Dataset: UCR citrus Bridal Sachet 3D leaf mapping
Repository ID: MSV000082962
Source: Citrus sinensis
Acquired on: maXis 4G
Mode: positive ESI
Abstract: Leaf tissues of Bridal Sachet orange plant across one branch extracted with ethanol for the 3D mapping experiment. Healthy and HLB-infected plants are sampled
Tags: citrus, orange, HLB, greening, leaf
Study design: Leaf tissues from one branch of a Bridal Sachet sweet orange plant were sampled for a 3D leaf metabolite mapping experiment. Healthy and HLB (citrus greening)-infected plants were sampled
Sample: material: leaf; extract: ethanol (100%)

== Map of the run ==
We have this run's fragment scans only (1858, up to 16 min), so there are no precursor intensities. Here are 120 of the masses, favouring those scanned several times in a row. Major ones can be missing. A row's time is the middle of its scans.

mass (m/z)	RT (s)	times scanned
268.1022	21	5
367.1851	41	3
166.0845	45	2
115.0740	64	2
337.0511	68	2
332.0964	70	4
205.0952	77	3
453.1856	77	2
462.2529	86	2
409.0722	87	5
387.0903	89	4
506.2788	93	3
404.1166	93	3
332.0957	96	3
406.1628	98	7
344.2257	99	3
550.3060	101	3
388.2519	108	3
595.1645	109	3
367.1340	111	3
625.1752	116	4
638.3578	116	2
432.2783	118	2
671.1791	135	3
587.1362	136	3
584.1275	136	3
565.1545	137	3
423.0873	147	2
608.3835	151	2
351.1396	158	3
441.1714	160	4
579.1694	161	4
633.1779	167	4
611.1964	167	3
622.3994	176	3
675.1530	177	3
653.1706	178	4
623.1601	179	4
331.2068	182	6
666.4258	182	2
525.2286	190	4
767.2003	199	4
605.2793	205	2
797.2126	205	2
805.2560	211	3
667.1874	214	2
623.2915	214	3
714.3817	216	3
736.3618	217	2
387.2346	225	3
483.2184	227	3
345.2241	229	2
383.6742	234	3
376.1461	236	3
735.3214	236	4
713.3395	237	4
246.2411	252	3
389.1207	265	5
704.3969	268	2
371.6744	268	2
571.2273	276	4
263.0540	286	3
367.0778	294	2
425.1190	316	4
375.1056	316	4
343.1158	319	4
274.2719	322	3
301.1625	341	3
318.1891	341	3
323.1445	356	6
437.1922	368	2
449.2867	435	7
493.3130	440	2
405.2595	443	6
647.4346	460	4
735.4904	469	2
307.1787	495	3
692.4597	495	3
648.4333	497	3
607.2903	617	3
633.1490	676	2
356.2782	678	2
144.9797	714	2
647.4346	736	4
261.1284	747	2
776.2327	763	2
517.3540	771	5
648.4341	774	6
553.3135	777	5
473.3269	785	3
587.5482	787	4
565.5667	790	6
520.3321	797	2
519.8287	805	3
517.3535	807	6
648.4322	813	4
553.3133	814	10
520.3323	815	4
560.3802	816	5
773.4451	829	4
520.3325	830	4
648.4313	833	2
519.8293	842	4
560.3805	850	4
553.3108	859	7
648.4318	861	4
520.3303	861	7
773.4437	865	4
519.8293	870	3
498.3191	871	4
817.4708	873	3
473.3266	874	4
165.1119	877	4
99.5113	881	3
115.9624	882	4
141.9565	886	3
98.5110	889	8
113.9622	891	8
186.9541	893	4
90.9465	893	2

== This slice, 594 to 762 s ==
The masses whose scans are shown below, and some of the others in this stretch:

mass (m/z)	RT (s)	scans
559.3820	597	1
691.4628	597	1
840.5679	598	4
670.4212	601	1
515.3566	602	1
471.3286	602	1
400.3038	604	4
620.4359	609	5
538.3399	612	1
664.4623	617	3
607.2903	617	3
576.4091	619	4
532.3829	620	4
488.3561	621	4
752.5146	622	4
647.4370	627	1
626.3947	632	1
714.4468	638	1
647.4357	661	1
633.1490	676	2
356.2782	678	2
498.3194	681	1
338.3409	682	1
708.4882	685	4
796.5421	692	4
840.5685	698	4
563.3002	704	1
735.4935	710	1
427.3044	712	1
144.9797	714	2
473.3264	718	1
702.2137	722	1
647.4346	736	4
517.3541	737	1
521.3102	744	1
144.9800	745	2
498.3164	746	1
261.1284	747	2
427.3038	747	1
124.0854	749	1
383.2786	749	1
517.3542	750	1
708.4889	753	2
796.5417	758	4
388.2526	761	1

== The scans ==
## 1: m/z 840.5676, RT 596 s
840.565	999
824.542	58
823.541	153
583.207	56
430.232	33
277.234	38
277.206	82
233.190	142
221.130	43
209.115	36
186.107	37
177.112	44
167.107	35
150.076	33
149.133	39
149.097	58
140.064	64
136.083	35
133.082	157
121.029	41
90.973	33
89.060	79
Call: Mass differences fit NH3 to 823.541. Low-mass fragments fit 149.133 C11H17+, 89.060 C4H9O2+. Often a marker: 89.060 (polyethylene glycol unit); isomers are possible. No formula scored well. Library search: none.

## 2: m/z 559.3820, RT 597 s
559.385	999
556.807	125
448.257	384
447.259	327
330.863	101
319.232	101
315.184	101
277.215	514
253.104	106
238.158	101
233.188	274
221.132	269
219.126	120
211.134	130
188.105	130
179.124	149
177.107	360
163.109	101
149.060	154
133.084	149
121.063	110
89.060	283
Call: Tentative composition C30H55O9+. A better scan would help confirm this.

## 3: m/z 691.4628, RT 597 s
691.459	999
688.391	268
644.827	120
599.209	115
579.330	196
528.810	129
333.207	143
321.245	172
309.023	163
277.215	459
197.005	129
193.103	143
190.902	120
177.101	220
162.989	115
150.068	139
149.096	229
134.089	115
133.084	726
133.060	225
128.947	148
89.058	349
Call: Tentative composition C36H67O12+.

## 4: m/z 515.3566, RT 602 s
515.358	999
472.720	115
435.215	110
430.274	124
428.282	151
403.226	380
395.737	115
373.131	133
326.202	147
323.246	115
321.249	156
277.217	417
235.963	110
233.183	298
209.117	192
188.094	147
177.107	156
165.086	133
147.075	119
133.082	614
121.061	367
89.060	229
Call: Tentative composition C28H51O8+. A better scan would help confirm this. Much of the strong signal is not assigned to this ion.

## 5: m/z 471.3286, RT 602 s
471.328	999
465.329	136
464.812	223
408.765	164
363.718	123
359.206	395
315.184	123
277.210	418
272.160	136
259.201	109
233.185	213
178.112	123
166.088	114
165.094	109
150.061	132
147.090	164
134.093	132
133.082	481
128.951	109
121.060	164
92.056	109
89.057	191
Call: Tentative composition C26H47O7+. A better scan would help confirm this. Much of the strong signal is not assigned to this ion.

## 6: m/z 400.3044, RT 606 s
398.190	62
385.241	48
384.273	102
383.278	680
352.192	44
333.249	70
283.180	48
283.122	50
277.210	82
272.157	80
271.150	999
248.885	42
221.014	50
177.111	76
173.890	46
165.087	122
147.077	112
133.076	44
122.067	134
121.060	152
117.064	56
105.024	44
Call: Ion formula C22H42NO5+; adduct and structure open. A better scan would help confirm this. Much of the strong signal is not assigned to this ion.

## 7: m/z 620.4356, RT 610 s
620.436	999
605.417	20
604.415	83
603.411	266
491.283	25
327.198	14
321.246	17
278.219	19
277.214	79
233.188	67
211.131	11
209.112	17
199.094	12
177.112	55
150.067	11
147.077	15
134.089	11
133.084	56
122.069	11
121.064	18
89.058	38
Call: Tentatively Igepal CA, CC(C)(C)CC(C)(C)c1ccc(OCCOCCOCCOCCOCCOCCOCCOCCOCCO)cc1 (C32H58O10, [M+NH4]+). Confidence 0.58.
Structure candidates for C32H58O10 [M+NH4]+, most likely first:
Igepal CA, CC(C)(C)CC(C)(C)c1ccc(OCCOCCOCCOCCOCCOCCOCCOCCOCCO)cc1 0.58
CCCCCCCCc1ccc(OCCOCCOCCOCCOCCOCCOCCOCCOCCO)cc1 0.13
none of these 0.29
Peak assignments:
m/z 620.436 C32H62NO10+ (precursor)
m/z 603.411 C32H59O10+ loss of NH3
m/z 491.283 C24H43O10+
m/z 327.198 C14H31O8+
m/z 277.214 C18H29O2+
m/z 233.188 C16H25O+
m/z 211.131 C12H19O3+
m/z 177.112 C8H17O4+
m/z 121.064 C8H9O+
m/z 89.058 C4H9O2+

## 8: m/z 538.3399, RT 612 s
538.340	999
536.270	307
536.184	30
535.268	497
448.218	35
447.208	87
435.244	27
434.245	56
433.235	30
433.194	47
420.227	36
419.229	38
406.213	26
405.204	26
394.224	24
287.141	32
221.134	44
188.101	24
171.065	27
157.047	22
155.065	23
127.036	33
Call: Reads as siloxane background ion. A better scan would help confirm this. Confidence 0.92.

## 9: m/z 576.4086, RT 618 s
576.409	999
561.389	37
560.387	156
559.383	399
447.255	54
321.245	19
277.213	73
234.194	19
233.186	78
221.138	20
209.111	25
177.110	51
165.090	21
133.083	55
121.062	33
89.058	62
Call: Likely Anapoe-X-114, CC(C)(C)CC(C)(C)c1ccc(OCCOCCOCCOCCOCCOCCOCCOCCO)cc1 (C30H54O9, [M+NH4]+). Confidence 0.74.
Structure candidates for C30H54O9 [M+NH4]+, most likely first:
Anapoe-X-114, CC(C)(C)CC(C)(C)c1ccc(OCCOCCOCCOCCOCCOCCOCCOCCO)cc1 0.74
CCCCCCCCc1ccc(OCCOCCOCCOCCOCCOCCOCCOCCO)cc1 0.04
none of these 0.22
Peak assignments:
m/z 576.409 C30H58NO9+ (precursor)
m/z 559.383 C30H55O9+ loss of NH3
m/z 447.255 C22H39O9+ (piece *c1ccc(OCCOCCOCCOCCOCCOCCOCCOCCO)cc1)
m/z 277.213 C18H29O2+ (piece *CCOCCOc1ccc(C(C)(C)CC(C)(C)C)cc1)
m/z 221.138 C10H21O5+ (piece *CCOCCOCCOCCOCCO)
m/z 177.110 C8H17O4+ (piece *CCOCCOCCOCCO)
m/z 165.090 C10H13O2+
m/z 89.058 C4H9O2+ (piece *CCOCCO)

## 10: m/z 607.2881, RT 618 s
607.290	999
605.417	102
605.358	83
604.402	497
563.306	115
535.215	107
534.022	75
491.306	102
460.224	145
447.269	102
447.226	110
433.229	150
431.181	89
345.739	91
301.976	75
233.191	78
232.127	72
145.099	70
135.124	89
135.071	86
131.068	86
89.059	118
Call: Ion C36H39N4O5+, likely [M+H]+ of C36H38N4O5; structure open. Confidence 0.76. Likely class: Tetrapyrroles and derivatives. A better scan would help confirm this.
Peak assignments:
m/z 607.290 C36H39N4O5+ (precursor)
m/z 491.306 C34H39N2O+
m/z 447.269 C33H35O+
m/z 433.229 C30H29N2O+
m/z 233.191 C16H25O+
m/z 232.127 C9H18N3O4+
m/z 135.124 C4H15N4O+

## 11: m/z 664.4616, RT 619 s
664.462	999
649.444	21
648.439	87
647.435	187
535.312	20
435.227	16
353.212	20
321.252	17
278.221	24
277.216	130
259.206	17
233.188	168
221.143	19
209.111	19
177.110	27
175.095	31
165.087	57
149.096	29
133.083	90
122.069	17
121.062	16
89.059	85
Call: Tentatively Oxtoxynol-10, CC(C)(C)CC(C)(C)c1ccc(OCCOCCOCCOCCOCCOCCOCCOCCOCCOCCO)cc1 (C34H62O11, [M+NH4]+). Confidence 0.58. Likely class: Benzene and substituted derivatives.
Structure candidates for C34H62O11 [M+NH4]+, most likely first:
Oxtoxynol-10, CC(C)(C)CC(C)(C)c1ccc(OCCOCCOCCOCCOCCOCCOCCOCCOCCOCCO)cc1 0.58
CCCCCCCCc1ccc(OCCOCCOCCOCCOCCOCCOCCOCCOCCOCCO)cc1 0.10
CCCCCC(C)(C)c1ccc(OCCOCCOCCOCCOCCOCCOCCOCCOCCOCCO)cc1 0.04
none of these 0.28
Peak assignments:
m/z 664.462 C34H66NO11+ (precursor)
m/z 647.435 C34H63O11+ loss of NH3
m/z 535.312 C26H47O11+
m/z 277.216 C18H29O2+
m/z 259.206 C18H27O+
m/z 233.188 C16H25O+
m/z 175.095 C8H15O4+
m/z 149.096 C10H13O+
m/z 89.059 C4H9O2+

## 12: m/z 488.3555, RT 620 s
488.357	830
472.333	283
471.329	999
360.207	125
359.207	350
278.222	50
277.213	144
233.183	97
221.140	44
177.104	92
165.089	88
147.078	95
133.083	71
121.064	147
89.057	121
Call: Ion C26H50NO7+, likely [M+NH4]+ of C26H46O7; structure open. A better scan would help confirm this. Confidence 0.92.
Structure candidates for C26H46O7 [M+NH4]+, most likely first:
CC(C)(C)CC(C)(C)c1ccc(OCCOCCOCCOCCOCCOCCO)cc1 0.47
none of these 0.53
Peak assignments:
m/z 488.357 C26H50NO7+ (precursor)
m/z 471.329 C26H47O7+ loss of NH3
m/z 359.207 C18H31O7+
m/z 121.064 C8H9O+

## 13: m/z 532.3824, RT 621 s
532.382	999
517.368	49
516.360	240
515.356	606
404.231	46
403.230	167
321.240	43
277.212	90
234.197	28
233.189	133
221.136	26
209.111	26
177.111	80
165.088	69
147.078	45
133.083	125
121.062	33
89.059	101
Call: Likely CC(C)(C)CC(C)(C)c1ccc(OCCOCCOCCOCCOCCOCCOCCO)cc1 (C28H50O8, [M+NH4]+). Confidence 0.75.
Structure candidates for C28H50O8 [M+NH4]+, most likely first:
CC(C)(C)CC(C)(C)c1ccc(OCCOCCOCCOCCOCCOCCOCCO)cc1 0.75
CCCCCC(C)(C)c1ccc(OCCOCCOCCOCCOCCOCCOCCO)cc1 0.04
none of these 0.21
Peak assignments:
m/z 532.382 C28H54NO8+ (precursor)
m/z 515.356 C28H51O8+ loss of NH3
m/z 403.230 C20H35O8+ (piece *c1ccc(OCCOCCOCCOCCOCCOCCOCCO)cc1)
m/z 233.189 C16H25O+ (piece *CCOc1ccc(C(C)(C)CC(C)(C)C)cc1)

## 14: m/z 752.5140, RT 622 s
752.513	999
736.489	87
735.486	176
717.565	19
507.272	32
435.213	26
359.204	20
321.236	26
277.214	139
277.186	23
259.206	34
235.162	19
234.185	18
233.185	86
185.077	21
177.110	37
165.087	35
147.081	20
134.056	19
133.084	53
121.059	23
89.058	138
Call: Tentative composition C38H74NO13+. Confidence 0.79.
Structure candidates for C38H70O13 [M+NH4]+, most likely first:
CC(C)(C)CC(C)(C)c1ccc(OCCOCCOCCOCCOCCOCCOCCOCCOCCOCCOCCOCCO)cc1 0.08
CCCCCCCCc1ccc(OCCOCCOCCOCCOCCOCCOCCOCCOCCOCCOCCOCCO)cc1 0.08
none of these 0.84
Peak assignments:
m/z 752.513 C38H74NO13+ (precursor)
m/z 735.486 C38H71O13+ loss of NH3
m/z 359.204 C18H31O7+
m/z 277.214 C18H29O2+
m/z 259.206 C18H27O+
m/z 177.110 C8H17O4+
m/z 147.081 C10H11O+
m/z 133.084 C6H13O3+

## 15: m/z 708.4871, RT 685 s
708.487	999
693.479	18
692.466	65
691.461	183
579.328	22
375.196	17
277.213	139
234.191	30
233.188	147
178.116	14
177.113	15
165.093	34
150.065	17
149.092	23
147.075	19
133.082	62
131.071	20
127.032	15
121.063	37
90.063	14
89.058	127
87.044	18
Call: Ion C36H70NO12+, likely [M+NH4]+ of C36H66O12; structure open. Confidence 0.95.
Structure candidates for C36H66O12 [M+NH4]+, most likely first:
Octoxynol-11, CC(C)(C)CC(C)(C)c1ccc(OCCOCCOCCOCCOCCOCCOCCOCCOCCOCCOCCO)cc1 0.51
CCCCCCCCc1ccc(OCCOCCOCCOCCOCCOCCOCCOCCOCCOCCOCCO)cc1 0.11
none of these 0.38
Peak assignments:
m/z 708.487 C36H70NO12+ (precursor)
m/z 691.461 C36H67O12+ loss of NH3
m/z 375.196 C25H27O3+
m/z 277.213 C18H29O2+
m/z 233.188 C16H25O+
m/z 177.113 C8H17O4+
m/z 131.071 C6H11O3+
m/z 121.063 C8H9O+
m/z 87.044 C4H7O2+

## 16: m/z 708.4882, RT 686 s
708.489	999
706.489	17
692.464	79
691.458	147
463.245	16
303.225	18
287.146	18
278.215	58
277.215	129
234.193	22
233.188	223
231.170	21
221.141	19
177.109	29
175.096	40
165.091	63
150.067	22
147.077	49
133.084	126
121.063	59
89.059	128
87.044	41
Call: Ion C36H70NO12+, likely [M+NH4]+ of C36H66O12; structure open. Confidence 0.95.
Structure candidates for C36H66O12 [M+NH4]+, most likely first:
Octoxynol-11, CC(C)(C)CC(C)(C)c1ccc(OCCOCCOCCOCCOCCOCCOCCOCCOCCOCCOCCO)cc1 0.51
CCCCCCCCc1ccc(OCCOCCOCCOCCOCCOCCOCCOCCOCCOCCOCCO)cc1 0.11
none of these 0.38
Peak assignments:
m/z 708.489 C36H70NO12+ (precursor)
m/z 691.458 C36H67O12+ loss of NH3
m/z 287.146 C14H23O6+
m/z 277.215 C18H29O2+
m/z 233.188 C16H25O+
m/z 175.096 C8H15O4+
m/z 165.091 C10H13O2+
m/z 133.084 C6H13O3+
m/z 121.063 C8H9O+
m/z 89.059 C4H9O2+
m/z 87.044 C4H7O2+

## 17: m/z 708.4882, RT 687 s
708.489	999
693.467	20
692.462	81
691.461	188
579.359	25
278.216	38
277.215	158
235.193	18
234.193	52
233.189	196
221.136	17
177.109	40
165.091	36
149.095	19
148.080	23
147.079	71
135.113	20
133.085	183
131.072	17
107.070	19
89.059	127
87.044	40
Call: Ion formula C36H70NO12+; adduct and structure open. Confidence 0.98.
Peak assignments:
m/z 708.489 C36H70NO12+ (precursor)
m/z 691.461 C36H67O12+ loss of NH3
m/z 277.215 C18H29O2+
m/z 233.189 C16H25O+
m/z 221.136 C10H21O5+
m/z 165.091 C10H13O2+
m/z 149.095 C10H13O+
m/z 147.079 C10H11O+
m/z 133.085 C6H13O3+
m/z 107.070 C4H11O3+
m/z 89.059 C4H9O2+
m/z 87.044 C4H7O2+

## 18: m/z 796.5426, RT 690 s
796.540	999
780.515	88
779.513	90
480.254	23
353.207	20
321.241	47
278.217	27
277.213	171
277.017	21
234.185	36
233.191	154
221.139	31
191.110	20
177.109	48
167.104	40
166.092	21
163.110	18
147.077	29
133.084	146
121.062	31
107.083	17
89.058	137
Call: Ion formula C40H78NO14+; adduct and structure open. Confidence 0.96.
Peak assignments:
m/z 796.540 C40H78NO14+ (precursor)
m/z 780.515 C39H74NO14+ loss of CH4
m/z 779.513 C40H75O14+ loss of NH3
m/z 353.207 C23H29O3+
m/z 321.241 C20H33O3+
m/z 277.213 C18H29O2+
m/z 277.017 C9H9O10+
m/z 234.185 C15H24NO+
m/z 233.191 C16H25O+
m/z 221.139 C10H21O5+
m/z 163.110 C11H15O+
m/z 133.084 C6H13O3+
m/z 89.058 C4H9O2+

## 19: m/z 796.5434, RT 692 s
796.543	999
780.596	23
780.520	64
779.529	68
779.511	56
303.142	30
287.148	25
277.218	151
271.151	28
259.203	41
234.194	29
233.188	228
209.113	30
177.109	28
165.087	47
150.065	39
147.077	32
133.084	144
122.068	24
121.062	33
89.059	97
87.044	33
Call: Ion formula C40H78NO14+; adduct and structure open. Confidence 0.96.
Peak assignments:
m/z 796.543 C40H78NO14+ (precursor)
m/z 779.511 C40H75O14+ loss of NH3
m/z 303.142 C14H23O7+
m/z 287.148 C14H23O6+
m/z 277.218 C18H29O2+
m/z 271.151 C14H23O5+
m/z 259.203 C18H27O+
m/z 233.188 C16H25O+
m/z 89.059 C4H9O2+
m/z 87.044 C4H7O2+

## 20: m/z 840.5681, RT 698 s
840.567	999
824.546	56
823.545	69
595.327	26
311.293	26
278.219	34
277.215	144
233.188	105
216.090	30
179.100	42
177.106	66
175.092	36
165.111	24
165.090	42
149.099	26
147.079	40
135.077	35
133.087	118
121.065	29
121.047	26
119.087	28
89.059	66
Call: Ion formula C42H82NO15+; adduct and structure open. Confidence 0.94.
Peak assignments:
m/z 840.567 C42H82NO15+ (precursor)
m/z 823.545 C42H79O15+ loss of NH3
m/z 595.327 C28H51O13+
m/z 311.293 C20H39O2+
m/z 277.215 C18H29O2+
m/z 233.188 C16H25O+
m/z 165.111 C7H17O4+
m/z 165.090 C10H13O2+
m/z 147.079 C10H11O+
m/z 121.065 C8H9O+
m/z 89.059 C4H9O2+

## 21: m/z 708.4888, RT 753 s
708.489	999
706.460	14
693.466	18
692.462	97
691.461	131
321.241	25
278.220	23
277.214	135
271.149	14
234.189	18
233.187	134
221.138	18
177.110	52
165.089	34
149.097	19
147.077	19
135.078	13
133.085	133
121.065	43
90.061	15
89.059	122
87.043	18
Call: Ion formula C36H70NO12+; adduct and structure open. Confidence 0.98.
Peak assignments:
m/z 708.489 C36H70NO12+ (precursor)
m/z 692.462 C35H66NO12+ loss of CH4
m/z 691.461 C36H67O12+ loss of NH3
m/z 321.241 C20H33O3+
m/z 277.214 C18H29O2+
m/z 271.149 C21H19+
m/z 233.187 C16H25O+
m/z 221.138 C10H21O5+
m/z 177.110 C8H17O4+
m/z 149.097 C10H13O+
m/z 133.085 C6H13O3+
m/z 121.065 C8H9O+
m/z 89.059 C4H9O2+
m/z 87.043 C4H7O2+

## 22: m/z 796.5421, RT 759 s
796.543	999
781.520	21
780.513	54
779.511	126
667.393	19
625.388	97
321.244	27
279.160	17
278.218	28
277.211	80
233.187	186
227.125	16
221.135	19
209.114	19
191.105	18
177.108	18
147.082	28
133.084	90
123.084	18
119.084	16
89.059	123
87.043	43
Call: Ion formula C40H78NO14+; adduct and structure open. Confidence 0.96.
Peak assignments:
m/z 796.543 C40H78NO14+ (precursor)
m/z 779.511 C40H75O14+ loss of NH3
m/z 667.393 C32H59O14+
m/z 279.160 C16H23O4+
m/z 233.187 C16H25O+
m/z 227.125 C12H19O4+
m/z 191.105 C12H15O2+
m/z 133.084 C6H13O3+
m/z 119.084 C9H11+
m/z 89.059 C4H9O2+
m/z 87.043 C4H7O2+

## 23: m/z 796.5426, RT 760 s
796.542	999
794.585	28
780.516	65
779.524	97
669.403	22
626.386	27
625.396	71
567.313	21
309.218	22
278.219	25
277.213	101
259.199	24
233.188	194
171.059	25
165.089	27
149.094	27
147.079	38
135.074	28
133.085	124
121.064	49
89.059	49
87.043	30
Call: Ion formula C40H78NO14+; adduct and structure open. Confidence 0.96.
Peak assignments:
m/z 796.542 C40H78NO14+ (precursor)
m/z 669.403 C32H61O14+
m/z 309.218 C22H29O+
m/z 277.213 C18H29O2+
m/z 233.188 C16H25O+
m/z 165.089 C10H13O2+
m/z 149.094 C10H13O+
m/z 147.079 C10H11O+
m/z 133.085 C6H13O3+
m/z 121.064 C8H9O+
m/z 89.059 C4H9O2+
m/z 87.043 C4H7O2+

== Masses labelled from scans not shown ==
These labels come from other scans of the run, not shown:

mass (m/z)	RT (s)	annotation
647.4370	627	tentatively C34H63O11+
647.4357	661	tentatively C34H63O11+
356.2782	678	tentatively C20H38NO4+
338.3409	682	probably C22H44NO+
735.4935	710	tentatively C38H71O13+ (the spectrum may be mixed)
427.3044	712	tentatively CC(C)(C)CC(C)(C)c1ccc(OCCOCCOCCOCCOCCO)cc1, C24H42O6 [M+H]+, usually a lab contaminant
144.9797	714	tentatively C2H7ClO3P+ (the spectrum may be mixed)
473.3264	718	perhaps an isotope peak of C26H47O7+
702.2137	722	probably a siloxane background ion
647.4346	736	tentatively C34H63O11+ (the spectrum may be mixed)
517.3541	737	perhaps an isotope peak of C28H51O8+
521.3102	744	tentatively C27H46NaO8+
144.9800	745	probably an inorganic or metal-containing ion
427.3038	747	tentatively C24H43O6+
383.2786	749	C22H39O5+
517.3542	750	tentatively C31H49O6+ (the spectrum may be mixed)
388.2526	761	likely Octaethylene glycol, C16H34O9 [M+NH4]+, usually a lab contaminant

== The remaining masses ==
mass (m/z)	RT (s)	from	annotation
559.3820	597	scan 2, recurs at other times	tentatively C30H55O9+ (perhaps background, or a peak's tail)
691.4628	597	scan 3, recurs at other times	tentatively C36H67O12+ (perhaps background, or a peak's tail)
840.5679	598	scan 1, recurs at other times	not assigned (perhaps background, or a peak's tail)
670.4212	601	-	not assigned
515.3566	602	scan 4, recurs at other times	tentatively C28H51O8+ (the spectrum may be mixed) (perhaps background, or a peak's tail)
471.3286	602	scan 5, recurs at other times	tentatively C26H47O7+ (the spectrum may be mixed) (perhaps background, or a peak's tail)
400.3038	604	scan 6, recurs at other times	probably C22H42NO5+ (the spectrum may be mixed) (perhaps background, or a peak's tail)
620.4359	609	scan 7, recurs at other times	tentatively Igepal CA, C32H58O10 [M+NH4]+, usually a lab contaminant (perhaps background, or a peak's tail)
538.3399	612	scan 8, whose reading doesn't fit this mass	not assigned
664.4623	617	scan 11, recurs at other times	tentatively Oxtoxynol-10, C34H62O11 [M+NH4]+, usually a lab contaminant (perhaps background, or a peak's tail)
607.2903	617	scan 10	probably C36H38N4O5 [M+H]+
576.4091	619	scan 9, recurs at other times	likely Anapoe-X-114, C30H54O9 [M+NH4]+, usually a lab contaminant (perhaps background, or a peak's tail)
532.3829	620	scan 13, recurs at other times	likely CC(C)(C)CC(C)(C)c1ccc(OCCOCCOCCOCCOCCOCCOCCO)cc1, C28H50O8 [M+NH4]+, usually a lab contaminant (perhaps background, or a peak's tail)
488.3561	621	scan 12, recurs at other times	probably C26H46O7 [M+NH4]+ (perhaps background, or a peak's tail)
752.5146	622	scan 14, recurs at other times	tentatively C38H74NO13+ (perhaps background, or a peak's tail)
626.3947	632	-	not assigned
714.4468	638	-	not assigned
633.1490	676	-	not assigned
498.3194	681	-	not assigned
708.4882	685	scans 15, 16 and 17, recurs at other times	probably C36H66O12 [M+NH4]+ (perhaps background, or a peak's tail)
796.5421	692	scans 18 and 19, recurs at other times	C40H78NO14+ (perhaps background, or a peak's tail)
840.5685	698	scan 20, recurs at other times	C42H82NO15+ (perhaps background, or a peak's tail)
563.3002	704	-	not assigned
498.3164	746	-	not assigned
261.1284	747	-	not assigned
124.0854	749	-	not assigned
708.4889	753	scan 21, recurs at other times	C36H70NO12+ (perhaps background, or a peak's tail)
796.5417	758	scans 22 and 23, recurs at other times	C40H78NO14+ (perhaps background, or a peak's tail)